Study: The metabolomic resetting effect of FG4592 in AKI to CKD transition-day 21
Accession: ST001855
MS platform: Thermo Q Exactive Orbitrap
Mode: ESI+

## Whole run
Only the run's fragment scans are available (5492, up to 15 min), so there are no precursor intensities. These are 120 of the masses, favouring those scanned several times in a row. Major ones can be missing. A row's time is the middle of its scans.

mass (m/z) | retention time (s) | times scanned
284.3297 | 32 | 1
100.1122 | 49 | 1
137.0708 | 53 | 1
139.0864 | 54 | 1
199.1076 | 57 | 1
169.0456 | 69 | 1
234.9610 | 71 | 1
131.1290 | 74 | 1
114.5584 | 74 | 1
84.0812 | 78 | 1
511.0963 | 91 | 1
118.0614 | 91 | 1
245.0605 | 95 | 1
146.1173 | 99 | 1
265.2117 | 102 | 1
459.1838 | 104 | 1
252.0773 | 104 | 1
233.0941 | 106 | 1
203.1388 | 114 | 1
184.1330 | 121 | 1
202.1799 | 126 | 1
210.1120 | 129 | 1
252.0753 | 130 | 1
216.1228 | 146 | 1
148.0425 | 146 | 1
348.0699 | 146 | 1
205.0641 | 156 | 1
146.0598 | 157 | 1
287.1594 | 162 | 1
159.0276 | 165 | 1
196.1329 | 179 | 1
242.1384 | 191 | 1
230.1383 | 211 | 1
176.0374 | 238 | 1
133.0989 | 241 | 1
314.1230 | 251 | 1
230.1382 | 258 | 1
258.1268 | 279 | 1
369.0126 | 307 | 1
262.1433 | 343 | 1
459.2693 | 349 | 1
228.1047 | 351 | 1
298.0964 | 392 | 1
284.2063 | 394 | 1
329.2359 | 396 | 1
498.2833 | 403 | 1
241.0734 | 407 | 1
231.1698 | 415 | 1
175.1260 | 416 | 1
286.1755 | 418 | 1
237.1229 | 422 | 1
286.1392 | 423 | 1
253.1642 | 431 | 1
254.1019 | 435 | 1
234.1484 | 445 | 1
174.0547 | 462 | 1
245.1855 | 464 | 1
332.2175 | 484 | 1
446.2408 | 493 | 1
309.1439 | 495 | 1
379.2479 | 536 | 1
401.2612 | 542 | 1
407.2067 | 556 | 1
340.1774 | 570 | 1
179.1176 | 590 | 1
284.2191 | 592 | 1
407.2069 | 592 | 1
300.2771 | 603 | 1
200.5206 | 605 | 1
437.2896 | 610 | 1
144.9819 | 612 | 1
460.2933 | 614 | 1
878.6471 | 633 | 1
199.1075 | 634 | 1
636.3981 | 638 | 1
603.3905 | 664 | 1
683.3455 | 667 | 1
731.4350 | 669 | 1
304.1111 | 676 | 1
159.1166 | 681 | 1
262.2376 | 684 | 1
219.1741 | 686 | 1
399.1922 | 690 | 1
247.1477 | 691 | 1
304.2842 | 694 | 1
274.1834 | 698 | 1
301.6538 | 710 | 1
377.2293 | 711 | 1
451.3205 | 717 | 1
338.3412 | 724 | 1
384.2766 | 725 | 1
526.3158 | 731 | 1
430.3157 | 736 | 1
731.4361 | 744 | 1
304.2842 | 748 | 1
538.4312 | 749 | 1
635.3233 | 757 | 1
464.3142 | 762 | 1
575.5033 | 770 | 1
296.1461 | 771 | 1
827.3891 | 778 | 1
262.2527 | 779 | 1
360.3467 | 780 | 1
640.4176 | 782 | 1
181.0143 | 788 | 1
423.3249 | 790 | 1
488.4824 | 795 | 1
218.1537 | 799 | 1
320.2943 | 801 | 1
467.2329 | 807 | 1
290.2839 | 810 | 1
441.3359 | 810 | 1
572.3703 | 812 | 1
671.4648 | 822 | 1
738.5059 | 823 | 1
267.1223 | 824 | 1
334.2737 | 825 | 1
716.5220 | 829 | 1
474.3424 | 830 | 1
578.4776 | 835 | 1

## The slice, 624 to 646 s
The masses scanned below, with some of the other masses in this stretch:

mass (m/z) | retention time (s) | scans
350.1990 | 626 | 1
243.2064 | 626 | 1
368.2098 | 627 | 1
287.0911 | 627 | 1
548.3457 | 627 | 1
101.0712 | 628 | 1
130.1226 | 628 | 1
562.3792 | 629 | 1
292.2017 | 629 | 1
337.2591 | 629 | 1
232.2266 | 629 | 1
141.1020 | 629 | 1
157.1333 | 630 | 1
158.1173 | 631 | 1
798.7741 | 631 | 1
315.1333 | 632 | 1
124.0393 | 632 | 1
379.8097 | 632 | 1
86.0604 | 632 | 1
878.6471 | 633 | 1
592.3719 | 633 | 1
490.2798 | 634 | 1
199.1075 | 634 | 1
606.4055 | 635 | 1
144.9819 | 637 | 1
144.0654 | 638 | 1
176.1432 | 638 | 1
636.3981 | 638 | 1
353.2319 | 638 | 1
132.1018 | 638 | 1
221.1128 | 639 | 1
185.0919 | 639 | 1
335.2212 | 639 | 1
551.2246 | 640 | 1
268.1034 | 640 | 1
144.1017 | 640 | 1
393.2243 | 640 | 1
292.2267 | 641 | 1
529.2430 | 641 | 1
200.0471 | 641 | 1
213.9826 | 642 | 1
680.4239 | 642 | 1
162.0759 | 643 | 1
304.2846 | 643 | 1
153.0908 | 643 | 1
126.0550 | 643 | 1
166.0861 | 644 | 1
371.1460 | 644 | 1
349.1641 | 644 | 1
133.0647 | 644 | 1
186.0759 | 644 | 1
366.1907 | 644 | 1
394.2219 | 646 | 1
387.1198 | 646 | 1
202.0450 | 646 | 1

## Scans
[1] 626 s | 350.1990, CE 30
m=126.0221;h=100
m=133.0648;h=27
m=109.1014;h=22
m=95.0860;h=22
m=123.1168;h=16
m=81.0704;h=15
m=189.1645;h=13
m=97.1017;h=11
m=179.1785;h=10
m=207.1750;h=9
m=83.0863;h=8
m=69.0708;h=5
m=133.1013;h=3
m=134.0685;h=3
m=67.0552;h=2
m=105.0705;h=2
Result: Assigned product ions: 133.0648 C9H9O+, 126.0221 C2H8NO3S+, 109.1014 C8H13+, 95.0860 C7H11+. Ion C16H32NO5S+, likely [M+H]+ of C16H31NO5S; structure open. Estimated probability 0.70. Class: Fatty Acyls.

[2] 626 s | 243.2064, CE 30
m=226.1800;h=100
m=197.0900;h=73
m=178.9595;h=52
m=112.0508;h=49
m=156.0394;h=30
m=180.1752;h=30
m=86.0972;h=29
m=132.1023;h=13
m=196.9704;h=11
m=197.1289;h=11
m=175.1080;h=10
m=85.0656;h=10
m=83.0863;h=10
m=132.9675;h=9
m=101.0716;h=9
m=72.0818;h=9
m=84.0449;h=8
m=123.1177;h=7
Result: Losses from the precursor: NH3 to 226.1800. Fragment formulas: 226.1800 C13H24NO2+, 180.1752 C12H22N+, 86.0972 C5H12N+. Tentative composition C13H27N2O2+.

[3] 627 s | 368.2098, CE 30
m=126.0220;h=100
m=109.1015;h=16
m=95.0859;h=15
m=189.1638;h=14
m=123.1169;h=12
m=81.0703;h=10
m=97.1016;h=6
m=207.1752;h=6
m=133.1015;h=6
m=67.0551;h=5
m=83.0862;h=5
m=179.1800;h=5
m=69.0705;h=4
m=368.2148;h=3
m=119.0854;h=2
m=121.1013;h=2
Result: Fragments: 126.0220 C2H8NO3S+, 109.1015 C8H13+. Ion C16H34NO6S+, likely [M+H]+ of C16H33NO6S; structure open. Estimated probability 0.80.

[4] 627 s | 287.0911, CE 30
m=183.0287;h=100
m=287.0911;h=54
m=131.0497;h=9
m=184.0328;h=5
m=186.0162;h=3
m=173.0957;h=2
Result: Fragments: 183.0287 C8H7O5+, 131.0497 C9H7O+. Ion C16H15O5+, likely [M+H]+ of C16H14O5; structure open. Estimated probability 0.99.

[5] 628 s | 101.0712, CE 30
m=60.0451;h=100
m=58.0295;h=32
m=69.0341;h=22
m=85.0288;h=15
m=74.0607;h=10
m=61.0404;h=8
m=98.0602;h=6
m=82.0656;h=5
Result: Peaks explained: 74.0607 C3H8NO+, 60.0451 C2H6NO+, 58.0295 C2H4NO+. Composition C4H9N2O+; not identified further. Estimated probability 0.99.

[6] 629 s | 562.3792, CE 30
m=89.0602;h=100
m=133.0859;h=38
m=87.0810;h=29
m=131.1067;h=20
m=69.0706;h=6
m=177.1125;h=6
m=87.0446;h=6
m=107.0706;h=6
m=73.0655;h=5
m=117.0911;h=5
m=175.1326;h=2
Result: Assigned product ions: 133.0859 C6H13O3+, 89.0602 C4H9O2+, 87.0810 C5H11O+. Ion C25H56NO12+, likely [M+NH4]+ of C25H52O12; structure open. Estimated probability 0.98. Class: Organooxygen compounds.
Possible structures for C25H52O12 [M+NH4]+ (probability):
CCCOCCOCCOCCOCCOCCOCCOCCOCCOCCOCCOCCO, p=43%
CC(C)OCCOCCOCCOCCOCCOCCOCCOCCOCCOCCOCCO, p=24%
none of these, p=33%

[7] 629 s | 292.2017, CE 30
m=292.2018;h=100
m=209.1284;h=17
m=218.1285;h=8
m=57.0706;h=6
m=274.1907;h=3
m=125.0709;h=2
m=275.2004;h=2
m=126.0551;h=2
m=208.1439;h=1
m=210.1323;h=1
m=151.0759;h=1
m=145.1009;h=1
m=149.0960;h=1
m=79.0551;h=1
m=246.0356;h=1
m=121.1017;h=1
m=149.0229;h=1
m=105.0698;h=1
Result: Assigned ions: 218.1285 C12H16N3O+, 209.1284 C11H17N2O2+, 57.0706 C4H9+. Composition C16H26N3O2+; not identified further. Estimated probability 0.99. Class: Organonitrogen compounds.

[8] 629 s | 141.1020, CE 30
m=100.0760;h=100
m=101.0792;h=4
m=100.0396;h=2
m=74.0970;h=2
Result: Composition C7H13N2O+; not identified further. Estimated probability 1.00.

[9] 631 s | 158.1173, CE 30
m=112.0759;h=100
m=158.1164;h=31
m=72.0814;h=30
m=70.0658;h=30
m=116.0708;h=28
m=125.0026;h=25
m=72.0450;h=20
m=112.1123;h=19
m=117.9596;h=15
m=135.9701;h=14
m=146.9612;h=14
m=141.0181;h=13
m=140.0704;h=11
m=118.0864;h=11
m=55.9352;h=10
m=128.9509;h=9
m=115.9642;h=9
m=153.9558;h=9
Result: Peaks explained: 116.0708 C5H10NO2+, 112.0759 C6H10NO+, 72.0814 C4H10N+, 70.0658 C4H8N+. Ion C8H16NO2+, likely [M+H]+ of C8H15NO2; structure open. Estimated probability 0.94.

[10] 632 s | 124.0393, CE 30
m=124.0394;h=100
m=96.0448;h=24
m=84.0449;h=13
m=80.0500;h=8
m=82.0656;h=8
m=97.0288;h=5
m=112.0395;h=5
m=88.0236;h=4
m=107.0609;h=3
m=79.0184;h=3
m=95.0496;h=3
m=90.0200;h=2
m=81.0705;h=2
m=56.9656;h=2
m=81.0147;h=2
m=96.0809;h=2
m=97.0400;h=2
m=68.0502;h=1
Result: Fragments: 97.0288 C5H5O2+, 96.0448 C5H6NO+, 80.0500 C5H6N+. Composition C6H6NO2+; not identified further. Estimated probability 1.00.

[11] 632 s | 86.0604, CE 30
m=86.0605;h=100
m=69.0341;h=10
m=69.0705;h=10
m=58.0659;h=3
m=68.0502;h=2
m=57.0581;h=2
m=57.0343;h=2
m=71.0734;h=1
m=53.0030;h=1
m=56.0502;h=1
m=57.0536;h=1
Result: Peaks explained: 69.0341 C4H5O+, 58.0659 C3H8N+. Ion C4H8NO+, likely [M+H]+ of C4H7NO; structure open. Estimated probability 0.94.
Possible structures (probability):
2-Pyrrolidinone, OC1=NCCC1 as [M+H]+, p=12%
gamma-Aminobutyric acid, NCCCC(=O)O as [M+H-H2O]+, p=4%
none of these, p=84%

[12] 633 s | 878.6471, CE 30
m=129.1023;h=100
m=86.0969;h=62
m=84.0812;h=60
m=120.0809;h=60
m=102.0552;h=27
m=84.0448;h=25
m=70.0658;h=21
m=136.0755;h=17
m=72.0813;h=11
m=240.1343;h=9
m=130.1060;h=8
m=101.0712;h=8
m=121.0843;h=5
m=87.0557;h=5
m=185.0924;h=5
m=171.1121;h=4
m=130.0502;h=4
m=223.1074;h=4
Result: Small ions: 129.1023 C6H13N2O+, 120.0809 C8H10N+, 102.0552 C4H8NO2+, 86.0969 C5H12N+, 84.0812 C5H10N+. Often a marker: 120.0809 (phenylalanine immonium), 86.0969 (leucine or isoleucine immonium), 84.0812 (lysine or pipecolate immonium); isomers are possible. The spectrum may be mixed.

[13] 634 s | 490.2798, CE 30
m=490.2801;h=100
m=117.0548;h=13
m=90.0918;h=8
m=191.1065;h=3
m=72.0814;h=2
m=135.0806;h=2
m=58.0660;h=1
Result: Ranked ion formulas (unconfirmed): C27H40NO7+ 0.88. Assuming C27H40NO7+: peaks explained: 191.1065 C12H15O2+, 135.0806 C9H11O+, 117.0548 C5H9O3+.

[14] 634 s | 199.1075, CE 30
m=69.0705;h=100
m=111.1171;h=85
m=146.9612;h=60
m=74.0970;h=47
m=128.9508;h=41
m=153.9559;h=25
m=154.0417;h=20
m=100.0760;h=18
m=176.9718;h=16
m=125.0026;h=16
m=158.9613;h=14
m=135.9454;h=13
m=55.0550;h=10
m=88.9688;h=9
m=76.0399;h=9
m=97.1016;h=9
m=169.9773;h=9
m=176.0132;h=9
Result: Fragment formulas: 111.1171 C8H15+, 74.0970 C4H12N+, 69.0705 C5H9+. Composition C9H15N2O3+; not identified further. Estimated probability 0.90.

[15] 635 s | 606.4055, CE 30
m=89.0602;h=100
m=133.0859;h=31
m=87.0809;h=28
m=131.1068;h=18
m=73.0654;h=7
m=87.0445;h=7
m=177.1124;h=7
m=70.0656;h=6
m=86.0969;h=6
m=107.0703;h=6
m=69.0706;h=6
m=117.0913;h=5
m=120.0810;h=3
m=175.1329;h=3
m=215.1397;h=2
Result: Fragments: 133.0859 C6H13O3+, 131.1068 C7H15O2+, 89.0602 C4H9O2+, 87.0809 C5H11O+, 87.0445 C4H7O2+, 73.0654 C4H9O+. Ion C27H60NO13+, likely [M+NH4]+ of C27H56O13; structure open. Estimated probability 0.97. Class: Organooxygen compounds.
Possible structures for C27H56O13 [M+NH4]+ (probability):
CCCOCCOCCOCCOCCOCCOCCOCCOCCOCCOCCOCCOCCO, p=28%
CC(C)OCCOCCOCCOCCOCCOCCOCCOCCOCCOCCOCCOCCO, p=24%
none of these, p=48%

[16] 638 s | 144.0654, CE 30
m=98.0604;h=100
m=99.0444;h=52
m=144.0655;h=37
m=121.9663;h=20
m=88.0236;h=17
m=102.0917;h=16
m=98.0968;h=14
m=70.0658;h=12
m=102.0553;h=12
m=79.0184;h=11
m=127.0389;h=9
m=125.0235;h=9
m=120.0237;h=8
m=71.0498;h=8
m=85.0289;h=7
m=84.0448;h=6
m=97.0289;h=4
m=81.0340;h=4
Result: Assigned product ions: 99.0444 C5H7O2+, 98.0604 C5H8NO+, 70.0658 C4H8N+. Composition C6H10NO3+; not identified further. Possibly formed in the source. Estimated probability 0.98.

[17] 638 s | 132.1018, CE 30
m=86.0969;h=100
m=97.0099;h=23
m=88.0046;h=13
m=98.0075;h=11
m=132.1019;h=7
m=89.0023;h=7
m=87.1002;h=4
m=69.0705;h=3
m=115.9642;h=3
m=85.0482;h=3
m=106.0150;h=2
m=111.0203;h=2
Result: Ion C6H14NO2+, likely [M+H]+ of C6H13NO2; structure open. Estimated probability 0.99. Class: Carboxylic acids and derivatives.
Possible structures for C6H13NO2 [M+H]+ (probability):
Leucine, CC(C)CC(N)C(=O)O, p=13%
Isoleucine, CCC(C)C(N)C(=O)O, p=6%
Norleucine, CCCCC(N)C(=O)O, p=4%
none of these, p=77%

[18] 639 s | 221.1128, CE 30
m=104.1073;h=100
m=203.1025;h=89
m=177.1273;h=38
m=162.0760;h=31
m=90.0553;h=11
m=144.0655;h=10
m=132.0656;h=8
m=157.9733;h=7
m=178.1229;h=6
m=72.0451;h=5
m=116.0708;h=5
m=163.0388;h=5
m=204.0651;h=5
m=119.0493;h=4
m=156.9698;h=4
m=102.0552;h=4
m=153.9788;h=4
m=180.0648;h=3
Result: Losses from the precursor: H2O to 203.1025. Assigned product ions: 203.1025 C8H15N2O4+, 162.0760 C6H12NO4+, 104.1073 C5H14NO+, 90.0553 C3H8NO2+. Ion C8H17N2O5+, likely [M+H]+ of C8H16N2O5; structure open. Estimated probability 0.84.
Possible structures for C8H16N2O5 [M+H]+ (probability):
5-amino-2-(2,3-dihydroxypropylamino)-5-oxopentanoic acid, NC(=O)CCC(NCC(O)CO)C(=O)O, p=8%
CC(NC(CCC(N)=O)C(=O)O)C(O)O, p=6%
none of these, p=86%

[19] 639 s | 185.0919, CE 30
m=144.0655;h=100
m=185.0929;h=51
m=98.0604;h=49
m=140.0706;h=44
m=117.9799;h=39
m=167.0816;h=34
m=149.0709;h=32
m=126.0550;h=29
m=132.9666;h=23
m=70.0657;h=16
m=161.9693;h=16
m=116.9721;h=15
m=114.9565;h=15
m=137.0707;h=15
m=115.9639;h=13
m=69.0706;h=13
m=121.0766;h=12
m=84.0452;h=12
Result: Fragments: 167.0816 C8H11N2O2+, 144.0655 C6H10NO3+, 140.0706 C7H10NO2+, 98.0604 C5H8NO+. Composition C8H13N2O3+; not identified further. Estimated probability 0.99.

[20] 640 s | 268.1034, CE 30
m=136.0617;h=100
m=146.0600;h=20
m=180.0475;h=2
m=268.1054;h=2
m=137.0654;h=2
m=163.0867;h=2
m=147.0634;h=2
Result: Composition C10H14N5O4+; not identified further. Estimated probability 0.92. Class: Purine nucleosides.
Possible structures for C10H13N5O4 [M+H]+ (probability):
Adenosine, Nc1ncnc2c1ncn2C1OC(CO)C(O)C1O, p=29%
2-(hydroxymethyl)-5-(2-imino-1H-purin-9-yl)oxolane-3,4-diol, N=c1nc2c(c[nH]1)ncn2C1OC(CO)C(O)C1O, p=4%
none of these, p=67%

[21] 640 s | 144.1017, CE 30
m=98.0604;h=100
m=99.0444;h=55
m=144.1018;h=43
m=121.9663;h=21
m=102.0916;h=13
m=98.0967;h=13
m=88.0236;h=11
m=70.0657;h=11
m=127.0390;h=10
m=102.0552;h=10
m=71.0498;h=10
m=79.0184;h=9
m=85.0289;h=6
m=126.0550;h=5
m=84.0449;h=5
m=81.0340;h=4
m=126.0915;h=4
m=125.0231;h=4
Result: Composition C7H14NO2+; not identified further. Estimated probability 0.99.

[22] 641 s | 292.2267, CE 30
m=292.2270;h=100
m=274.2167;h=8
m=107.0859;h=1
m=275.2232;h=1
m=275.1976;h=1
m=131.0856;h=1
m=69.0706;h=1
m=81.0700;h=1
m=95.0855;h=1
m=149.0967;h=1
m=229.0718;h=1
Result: Assigned ions: 274.2167 C18H28NO+, 131.0856 C10H11+, 107.0859 C8H11+, 95.0855 C7H11+, 81.0700 C6H9+, 69.0706 C5H9+. Composition C18H30NO2+; not identified further. Estimated probability 0.99.
Possible structures for C18H29NO2 [M+H]+ (probability):
CC12CCC3C(CCC4CC(=NO)CC43C)C1CCC2O, p=32%
CC12CCC3C(CCC4C[N+]([O-])=CCC43C)C1CCC2O, p=6%
CC12CCC3C(CCC4NC(=O)CCC43C)C1CCC2O, p=5%
CNCCC1(C)C2CC3=C(C)C(=O)CC31C(C)C(CO)C2, p=5%
none of these, p=52%

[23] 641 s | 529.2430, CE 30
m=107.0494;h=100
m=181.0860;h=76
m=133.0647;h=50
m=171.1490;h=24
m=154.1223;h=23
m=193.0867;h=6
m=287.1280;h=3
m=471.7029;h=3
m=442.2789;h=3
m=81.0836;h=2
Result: Small ions: 133.0647 C9H9O+, 107.0494 C7H7O+.

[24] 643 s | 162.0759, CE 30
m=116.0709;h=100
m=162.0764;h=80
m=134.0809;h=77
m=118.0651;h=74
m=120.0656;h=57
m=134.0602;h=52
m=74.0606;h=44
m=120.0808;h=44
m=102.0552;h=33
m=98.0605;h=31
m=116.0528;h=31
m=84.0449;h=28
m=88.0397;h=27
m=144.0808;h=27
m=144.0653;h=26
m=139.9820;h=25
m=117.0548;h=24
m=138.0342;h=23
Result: Fragment formulas: 134.0809 C5H12NO3+, 116.0709 C5H10NO2+. Ion C6H12NO4+, likely [M+H]+ of C6H11NO4; structure open. Estimated probability 0.94. Class: Carboxylic acids and derivatives.

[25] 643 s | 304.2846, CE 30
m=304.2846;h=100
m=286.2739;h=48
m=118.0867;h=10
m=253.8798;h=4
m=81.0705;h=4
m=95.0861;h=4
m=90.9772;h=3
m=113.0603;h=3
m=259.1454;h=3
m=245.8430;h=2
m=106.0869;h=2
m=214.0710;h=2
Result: Fragments: 286.2739 C17H36NO2+, 118.0867 C5H12NO2+, 113.0603 C6H9O2+, 106.0869 C4H12NO2+, 95.0861 C7H11+, 81.0705 C6H9+. Ion C17H38NO3+, likely [M+H]+ of C17H37NO3; structure open. Estimated probability 0.80.
Possible structures for C17H37NO3 [M+H]+ (probability):
CCCCCCCCCCCC(O)CN(CCO)CCO (in silico), p=20%
none of these, p=80%

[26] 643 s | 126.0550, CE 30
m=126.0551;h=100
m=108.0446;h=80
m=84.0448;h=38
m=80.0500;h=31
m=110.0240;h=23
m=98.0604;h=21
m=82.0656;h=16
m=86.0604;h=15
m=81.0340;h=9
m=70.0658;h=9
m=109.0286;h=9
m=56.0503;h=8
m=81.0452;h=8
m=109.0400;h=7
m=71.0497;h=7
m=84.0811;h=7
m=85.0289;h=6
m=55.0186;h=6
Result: Peaks explained: 108.0446 C6H6NO+, 84.0448 C4H6NO+. Composition C6H8NO2+; not identified further. Estimated probability 1.00.

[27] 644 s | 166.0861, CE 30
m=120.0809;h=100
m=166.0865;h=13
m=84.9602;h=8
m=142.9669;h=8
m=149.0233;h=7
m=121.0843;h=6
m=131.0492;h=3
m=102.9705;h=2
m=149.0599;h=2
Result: Composition C9H12NO2+; not identified further. Estimated probability 1.00. Class: Carboxylic acids and derivatives.

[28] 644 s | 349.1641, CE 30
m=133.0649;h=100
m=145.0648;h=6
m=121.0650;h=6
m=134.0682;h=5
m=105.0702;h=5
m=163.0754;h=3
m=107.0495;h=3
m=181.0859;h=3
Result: Peaks explained: 145.0648 C10H9O+, 133.0649 C9H9O+, 121.0650 C8H9O+, 105.0702 C8H9+. Likely Bisphenol F Bis(2,3-dihydroxypropyl) Ether, OCC(O)COc1ccc(Cc2ccc(OCC(O)CO)cc2)cc1 or a close isomer (C19H24O6, [M+H]+). Estimated probability 0.78.
Possible structures for C19H24O6 [M+H]+ (probability):
Bisphenol F Bis(2,3-dihydroxypropyl) Ether, OCC(O)COc1ccc(Cc2ccc(OCC(O)CO)cc2)cc1, p=47%
OC(COCOCC(O)COc1ccccc1)COc1ccccc1, p=18%
OCC(O)COc1ccccc1Cc1ccccc1OCC(O)CO, p=3%
none of these, p=32%

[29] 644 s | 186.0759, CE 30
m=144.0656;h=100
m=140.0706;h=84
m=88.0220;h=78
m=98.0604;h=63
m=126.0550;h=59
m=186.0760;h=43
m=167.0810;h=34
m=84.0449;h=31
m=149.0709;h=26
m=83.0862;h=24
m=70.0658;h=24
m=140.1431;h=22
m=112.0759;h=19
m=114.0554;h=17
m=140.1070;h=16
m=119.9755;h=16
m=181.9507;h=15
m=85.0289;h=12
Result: Fragment formulas: 144.0656 C6H10NO3+, 140.0706 C7H10NO2+. Composition C8H12NO4+; not identified further. Estimated probability 1.00.

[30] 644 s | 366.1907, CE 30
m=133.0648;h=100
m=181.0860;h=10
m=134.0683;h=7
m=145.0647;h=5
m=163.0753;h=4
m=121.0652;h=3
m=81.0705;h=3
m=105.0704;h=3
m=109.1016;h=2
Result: Elutes with scan 28, and the two masses fit one molecule, C19H24O6, as [M+H]+ there and [M+NH4]+ here. The ion is then C19H28NO6+.

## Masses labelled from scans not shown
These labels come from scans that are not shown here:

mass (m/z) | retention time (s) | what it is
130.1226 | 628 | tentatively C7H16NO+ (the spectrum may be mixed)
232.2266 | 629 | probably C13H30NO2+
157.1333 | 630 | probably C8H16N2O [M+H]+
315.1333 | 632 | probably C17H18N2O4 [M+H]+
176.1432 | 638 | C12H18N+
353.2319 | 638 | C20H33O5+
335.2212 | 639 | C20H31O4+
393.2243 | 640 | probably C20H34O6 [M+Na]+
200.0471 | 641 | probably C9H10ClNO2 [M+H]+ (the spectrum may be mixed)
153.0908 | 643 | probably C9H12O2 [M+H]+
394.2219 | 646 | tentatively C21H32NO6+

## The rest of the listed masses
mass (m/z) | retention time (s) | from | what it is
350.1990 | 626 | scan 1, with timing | probably [M+H-H2O]+ of the molecule that gives 368.2098 (C16H33NO6S)
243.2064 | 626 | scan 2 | tentatively C13H27N2O2+
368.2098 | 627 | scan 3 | probably C16H33NO6S [M+H]+
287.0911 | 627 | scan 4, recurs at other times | probably C16H14O5 [M+H]+ (perhaps background, or a peak's tail)
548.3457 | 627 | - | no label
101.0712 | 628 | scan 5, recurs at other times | C4H9N2O+ (perhaps background, or a peak's tail)
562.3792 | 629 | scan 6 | probably C25H52O12 [M+NH4]+
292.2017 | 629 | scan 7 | C16H26N3O2+
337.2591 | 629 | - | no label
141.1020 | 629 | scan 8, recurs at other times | C7H13N2O+ (perhaps background, or a peak's tail)
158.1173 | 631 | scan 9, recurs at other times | probably C8H15NO2 [M+H]+ (perhaps background, or a peak's tail)
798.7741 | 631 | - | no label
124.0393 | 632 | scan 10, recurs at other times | C6H6NO2+ (perhaps background, or a peak's tail)
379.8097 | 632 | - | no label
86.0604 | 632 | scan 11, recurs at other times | probably C4H7NO [M+H]+ (perhaps background, or a peak's tail)
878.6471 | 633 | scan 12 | no label
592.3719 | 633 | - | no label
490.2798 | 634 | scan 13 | no label
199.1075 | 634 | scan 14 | C9H15N2O3+
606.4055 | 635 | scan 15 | probably C27H56O13 [M+NH4]+
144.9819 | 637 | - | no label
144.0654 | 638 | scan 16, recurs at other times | C6H10NO3+ (perhaps background, or a peak's tail)
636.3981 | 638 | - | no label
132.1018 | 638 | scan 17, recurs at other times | probably C6H13NO2 [M+H]+ (perhaps background, or a peak's tail)
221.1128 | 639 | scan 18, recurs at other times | probably C8H16N2O5 [M+H]+ (perhaps background, or a peak's tail)
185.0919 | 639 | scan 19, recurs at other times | C8H13N2O3+ (perhaps background, or a peak's tail)
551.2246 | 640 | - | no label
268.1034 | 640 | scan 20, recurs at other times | C10H14N5O4+ (perhaps background, or a peak's tail)
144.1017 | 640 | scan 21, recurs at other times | C7H14NO2+ (perhaps background, or a peak's tail)
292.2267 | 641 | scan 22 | C18H30NO2+
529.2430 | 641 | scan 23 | no label
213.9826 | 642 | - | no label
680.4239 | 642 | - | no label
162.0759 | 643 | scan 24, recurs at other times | probably C6H11NO4 [M+H]+ (perhaps background, or a peak's tail)
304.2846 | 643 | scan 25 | probably C17H37NO3 [M+H]+
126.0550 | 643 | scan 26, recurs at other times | C6H8NO2+ (perhaps background, or a peak's tail)
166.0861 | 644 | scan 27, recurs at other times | C9H12NO2+ (perhaps background, or a peak's tail)
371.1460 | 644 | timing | probably [M+Na]+ of the molecule that gives 349.1641 (likely Bisphenol F Bis(2,3-dihydroxypropyl) Ether or an isomer)
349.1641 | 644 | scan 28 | likely Bisphenol F Bis(2,3-dihydroxypropyl) Ether or an isomer, C19H24O6 [M+H]+
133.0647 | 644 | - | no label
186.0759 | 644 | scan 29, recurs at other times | C8H12NO4+ (perhaps background, or a peak's tail)
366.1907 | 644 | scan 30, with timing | probably [M+NH4]+ of the molecule that gives 349.1641 (likely Bisphenol F Bis(2,3-dihydroxypropyl) Ether or an isomer)
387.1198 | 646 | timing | probably [M+K]+ of the molecule that gives 349.1641 (likely Bisphenol F Bis(2,3-dihydroxypropyl) Ether or an isomer)
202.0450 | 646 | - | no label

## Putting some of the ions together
- At 627 s, 2 masses probably come from one molecule, C16H33NO6S: 368.2098 [M+H]+ and 350.1990 [M+H-H2O]+.
- At 644 s, 4 masses probably come from one molecule, likely Bisphenol F Bis(2,3-dihydroxypropyl) Ether or an isomer (C19H24O6): 349.1641 [M+H]+, 371.1460 [M+Na]+, 366.1907 [M+NH4]+ and 387.1198 [M+K]+.